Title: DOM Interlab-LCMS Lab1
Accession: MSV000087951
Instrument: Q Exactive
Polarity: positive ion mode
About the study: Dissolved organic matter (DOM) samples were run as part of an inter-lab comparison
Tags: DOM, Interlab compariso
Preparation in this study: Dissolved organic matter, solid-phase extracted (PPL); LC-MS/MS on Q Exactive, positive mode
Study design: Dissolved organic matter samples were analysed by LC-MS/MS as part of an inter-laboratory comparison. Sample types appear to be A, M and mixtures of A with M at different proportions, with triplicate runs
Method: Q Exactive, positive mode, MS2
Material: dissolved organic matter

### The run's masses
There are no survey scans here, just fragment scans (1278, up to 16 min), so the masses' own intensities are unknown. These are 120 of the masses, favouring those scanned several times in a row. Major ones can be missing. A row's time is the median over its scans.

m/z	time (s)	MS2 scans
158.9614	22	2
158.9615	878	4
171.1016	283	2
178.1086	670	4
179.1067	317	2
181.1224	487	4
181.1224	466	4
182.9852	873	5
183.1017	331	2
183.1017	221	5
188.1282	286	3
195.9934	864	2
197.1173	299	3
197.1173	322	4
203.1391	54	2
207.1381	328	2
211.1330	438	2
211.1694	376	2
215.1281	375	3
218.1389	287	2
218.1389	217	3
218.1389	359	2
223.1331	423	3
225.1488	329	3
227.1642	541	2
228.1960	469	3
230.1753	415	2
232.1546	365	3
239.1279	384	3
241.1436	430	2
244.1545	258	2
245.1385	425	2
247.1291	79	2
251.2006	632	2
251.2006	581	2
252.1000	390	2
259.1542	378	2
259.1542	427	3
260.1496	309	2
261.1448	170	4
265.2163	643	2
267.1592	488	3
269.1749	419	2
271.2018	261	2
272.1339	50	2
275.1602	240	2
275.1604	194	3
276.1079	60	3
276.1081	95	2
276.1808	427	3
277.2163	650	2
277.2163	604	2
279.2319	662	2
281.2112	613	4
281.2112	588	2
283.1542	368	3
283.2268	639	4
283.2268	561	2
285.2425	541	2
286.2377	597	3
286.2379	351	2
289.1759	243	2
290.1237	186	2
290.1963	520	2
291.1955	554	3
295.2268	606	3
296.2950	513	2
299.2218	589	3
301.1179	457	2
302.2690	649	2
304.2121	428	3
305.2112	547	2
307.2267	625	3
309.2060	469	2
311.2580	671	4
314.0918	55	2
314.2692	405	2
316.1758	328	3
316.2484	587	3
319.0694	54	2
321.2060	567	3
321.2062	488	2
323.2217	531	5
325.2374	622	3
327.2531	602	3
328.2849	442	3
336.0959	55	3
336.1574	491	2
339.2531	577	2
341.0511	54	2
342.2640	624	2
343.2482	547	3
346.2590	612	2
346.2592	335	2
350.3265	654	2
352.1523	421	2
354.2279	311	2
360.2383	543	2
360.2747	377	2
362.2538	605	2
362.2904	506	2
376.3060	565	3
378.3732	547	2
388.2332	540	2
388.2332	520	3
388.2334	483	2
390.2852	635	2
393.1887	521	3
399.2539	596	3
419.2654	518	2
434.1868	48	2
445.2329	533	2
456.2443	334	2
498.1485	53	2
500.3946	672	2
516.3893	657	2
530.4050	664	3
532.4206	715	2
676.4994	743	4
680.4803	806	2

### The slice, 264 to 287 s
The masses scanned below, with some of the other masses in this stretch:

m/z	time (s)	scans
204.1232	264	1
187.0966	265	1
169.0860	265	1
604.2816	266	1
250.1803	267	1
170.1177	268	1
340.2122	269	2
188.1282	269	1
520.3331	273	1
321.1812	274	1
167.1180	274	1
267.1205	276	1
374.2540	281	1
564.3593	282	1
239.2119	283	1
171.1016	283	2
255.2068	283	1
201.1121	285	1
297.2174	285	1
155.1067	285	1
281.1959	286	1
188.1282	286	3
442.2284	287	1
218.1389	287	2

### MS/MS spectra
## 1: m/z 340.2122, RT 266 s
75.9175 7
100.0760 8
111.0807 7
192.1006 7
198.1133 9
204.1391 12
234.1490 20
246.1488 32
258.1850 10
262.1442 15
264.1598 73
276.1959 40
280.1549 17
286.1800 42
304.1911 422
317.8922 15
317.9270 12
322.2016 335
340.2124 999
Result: C18H30NO5+; most likely C18H29NO5 as [M+H]+. No structure assigned.

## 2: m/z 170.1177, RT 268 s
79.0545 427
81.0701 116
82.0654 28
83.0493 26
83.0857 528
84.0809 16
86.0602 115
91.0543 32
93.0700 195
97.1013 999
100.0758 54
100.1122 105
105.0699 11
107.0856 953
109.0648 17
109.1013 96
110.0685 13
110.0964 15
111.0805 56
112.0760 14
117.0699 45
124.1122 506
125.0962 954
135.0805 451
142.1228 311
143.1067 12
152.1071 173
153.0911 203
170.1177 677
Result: The ion is C9H16NO2+.

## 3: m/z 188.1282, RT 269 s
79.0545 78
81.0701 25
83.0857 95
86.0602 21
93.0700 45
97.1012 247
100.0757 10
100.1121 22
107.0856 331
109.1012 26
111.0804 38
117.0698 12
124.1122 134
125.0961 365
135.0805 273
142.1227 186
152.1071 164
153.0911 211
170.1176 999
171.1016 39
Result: Neutral losses: H2O to 170.1176, H2O + NH3 to 153.0911, 2 H2O to 152.1071, CH2O2 to 142.1227. Tentatively 9-amino-9-oxononanoic acid, NC(=O)CCCCCCCC(=O)O (C9H17NO3, [M+H]+). Likely class: Fatty Acyls.
Structure candidates for C9H17NO3 [M+H]+, most likely first:
9-amino-9-oxononanoic acid, NC(=O)CCCCCCCC(=O)O (53%)
8-amino-7-oxononanoic acid, CC(N)C(=O)CCCCCC(=O)O (7%)
8-amino-2-methyl-8-oxooctanoic acid, CC(CCCCCC(N)=O)C(=O)O (5%)
none of these (35%)

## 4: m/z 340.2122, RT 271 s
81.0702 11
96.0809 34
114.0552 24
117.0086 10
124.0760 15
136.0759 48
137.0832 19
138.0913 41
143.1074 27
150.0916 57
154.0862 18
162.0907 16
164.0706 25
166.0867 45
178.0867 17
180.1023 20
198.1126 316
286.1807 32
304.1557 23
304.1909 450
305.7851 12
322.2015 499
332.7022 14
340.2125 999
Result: The ion is C18H30NO5+.

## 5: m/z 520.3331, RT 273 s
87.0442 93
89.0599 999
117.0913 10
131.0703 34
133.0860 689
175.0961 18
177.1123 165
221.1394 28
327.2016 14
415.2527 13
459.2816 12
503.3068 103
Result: [M+NH4]+ of undecaethylene glycol (C22H46O12); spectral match. OCCOCCOCCOCCOCCOCCOCCOCCOCCOCCOCCO. Class: Organic oxygen compounds > Organooxygen compounds.

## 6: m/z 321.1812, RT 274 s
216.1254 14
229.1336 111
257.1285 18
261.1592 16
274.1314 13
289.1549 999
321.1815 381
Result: Ion formula probably C17H25N2O4+.

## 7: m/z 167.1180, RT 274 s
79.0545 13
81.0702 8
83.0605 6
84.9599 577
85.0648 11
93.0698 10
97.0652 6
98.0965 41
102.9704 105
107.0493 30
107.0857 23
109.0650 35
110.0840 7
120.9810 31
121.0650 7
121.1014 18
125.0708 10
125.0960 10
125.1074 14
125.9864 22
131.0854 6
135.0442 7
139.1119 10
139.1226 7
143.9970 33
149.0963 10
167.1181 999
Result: Ion formula probably C9H15N2O+. This spectrum alone may not be enough to confirm it.

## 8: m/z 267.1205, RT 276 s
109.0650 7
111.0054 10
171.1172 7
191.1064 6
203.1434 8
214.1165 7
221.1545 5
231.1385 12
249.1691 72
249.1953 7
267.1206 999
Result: Small ions: 109.0650 C7H9O+. No confident formula. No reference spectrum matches.

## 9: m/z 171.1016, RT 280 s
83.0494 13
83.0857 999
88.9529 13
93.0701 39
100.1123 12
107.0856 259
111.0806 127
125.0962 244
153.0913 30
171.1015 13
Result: The ion is C9H15O3+. Likely class: Lactones.

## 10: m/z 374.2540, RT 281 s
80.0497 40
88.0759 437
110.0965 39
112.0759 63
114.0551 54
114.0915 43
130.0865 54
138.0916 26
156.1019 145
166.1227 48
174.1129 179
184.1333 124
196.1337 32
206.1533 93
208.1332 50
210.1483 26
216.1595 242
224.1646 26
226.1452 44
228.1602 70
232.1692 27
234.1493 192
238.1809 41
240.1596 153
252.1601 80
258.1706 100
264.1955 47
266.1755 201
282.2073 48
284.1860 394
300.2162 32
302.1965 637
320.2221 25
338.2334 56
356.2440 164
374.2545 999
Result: Neutral losses: H2O to 356.2440. Assigned product ions: 302.1965 C15H28NO5+, 284.1860 C15H26NO4+, 88.0759 C4H10NO+. C19H36NO6+; most likely C19H35NO6 as [M+H]+. No structure assigned.

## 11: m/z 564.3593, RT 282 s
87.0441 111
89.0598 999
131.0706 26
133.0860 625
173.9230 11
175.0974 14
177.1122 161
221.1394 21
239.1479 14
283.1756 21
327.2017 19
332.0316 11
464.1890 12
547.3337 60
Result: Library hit: dodecaethylene glycol; C24H50O13; [M+NH4]+; C(COCCOCCOCCO)OCCOCCOCCOCCOCCOCCOCCOCCO. Compound class: Organic oxygen compounds > Organooxygen compounds.

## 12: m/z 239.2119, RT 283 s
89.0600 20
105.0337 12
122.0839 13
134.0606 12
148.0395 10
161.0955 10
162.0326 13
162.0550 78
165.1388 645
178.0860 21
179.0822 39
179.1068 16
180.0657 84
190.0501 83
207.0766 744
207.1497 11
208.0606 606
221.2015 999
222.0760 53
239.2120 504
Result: Neutral losses: H2O to 221.2015. Ion formula probably C14H27N2O+.

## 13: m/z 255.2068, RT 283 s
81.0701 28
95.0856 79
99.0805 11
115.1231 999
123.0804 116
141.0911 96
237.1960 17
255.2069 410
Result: Peaks explained: 123.0804 C8H11O+, 115.1231 C6H15N2+. The ion is C14H27N2O2+.

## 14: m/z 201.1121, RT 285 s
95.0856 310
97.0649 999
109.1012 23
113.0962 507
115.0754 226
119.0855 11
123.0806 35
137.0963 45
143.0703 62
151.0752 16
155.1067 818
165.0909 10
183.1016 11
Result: The ion is C10H17O4+. Possibly formed in the source.

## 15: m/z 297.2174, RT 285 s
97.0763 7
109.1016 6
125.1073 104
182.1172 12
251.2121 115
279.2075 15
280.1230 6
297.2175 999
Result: Assigned ions: 279.2075 C16H27N2O2+, 251.2121 C15H27N2O+, 182.1172 C10H16NO2+, 125.1073 C7H13N2+, 109.1016 C8H13+, 97.0763 C5H9N2+. C16H29N2O3+; most likely C16H28N2O3 as [M+H]+. No structure assigned.

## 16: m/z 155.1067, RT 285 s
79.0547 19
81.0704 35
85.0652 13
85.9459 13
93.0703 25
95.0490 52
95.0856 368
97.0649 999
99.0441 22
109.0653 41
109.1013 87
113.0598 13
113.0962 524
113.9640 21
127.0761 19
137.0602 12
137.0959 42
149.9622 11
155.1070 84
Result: The ion is C9H15O2+.

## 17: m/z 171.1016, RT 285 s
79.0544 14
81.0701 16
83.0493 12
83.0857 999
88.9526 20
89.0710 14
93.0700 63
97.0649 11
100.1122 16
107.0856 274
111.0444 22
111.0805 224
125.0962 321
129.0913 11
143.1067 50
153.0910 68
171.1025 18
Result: The ion is C9H15O3+. Likely class: Lactones.

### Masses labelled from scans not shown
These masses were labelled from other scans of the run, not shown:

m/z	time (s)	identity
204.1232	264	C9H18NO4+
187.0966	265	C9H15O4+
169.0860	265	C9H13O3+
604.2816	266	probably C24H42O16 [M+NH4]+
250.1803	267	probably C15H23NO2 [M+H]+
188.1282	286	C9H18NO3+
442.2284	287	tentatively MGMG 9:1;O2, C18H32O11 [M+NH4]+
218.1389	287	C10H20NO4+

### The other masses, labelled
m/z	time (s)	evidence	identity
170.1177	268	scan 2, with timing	probably [M+H-H2O]+ of the molecule that gives 188.1282 (tentatively 9-amino-9-oxononanoic acid)
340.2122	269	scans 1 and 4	probably C18H29NO5 [M+H]+
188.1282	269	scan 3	tentatively 9-amino-9-oxononanoic acid, C9H17NO3 [M+H]+
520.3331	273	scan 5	putatively undecaethylene glycol, C22H46O12 [M+NH4]+, usually a lab contaminant
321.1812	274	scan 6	tentatively C17H25N2O4+
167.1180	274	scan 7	tentatively C9H15N2O+
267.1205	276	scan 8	unassigned
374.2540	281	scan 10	probably C19H35NO6 [M+H]+
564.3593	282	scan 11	putatively dodecaethylene glycol, C24H50O13 [M+NH4]+, usually a lab contaminant
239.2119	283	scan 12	tentatively C14H27N2O+
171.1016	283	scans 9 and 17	C9H15O3+
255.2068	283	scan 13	C14H27N2O2+
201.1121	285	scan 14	C10H17O4+
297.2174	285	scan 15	probably C16H28N2O3 [M+H]+
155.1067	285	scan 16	C9H15O2+
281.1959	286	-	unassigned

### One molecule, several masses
- At 269 s, 2 masses probably come from one molecule, tentatively 9-amino-9-oxononanoic acid (C9H17NO3): 188.1282 [M+H]+ and 170.1177 [M+H-H2O]+.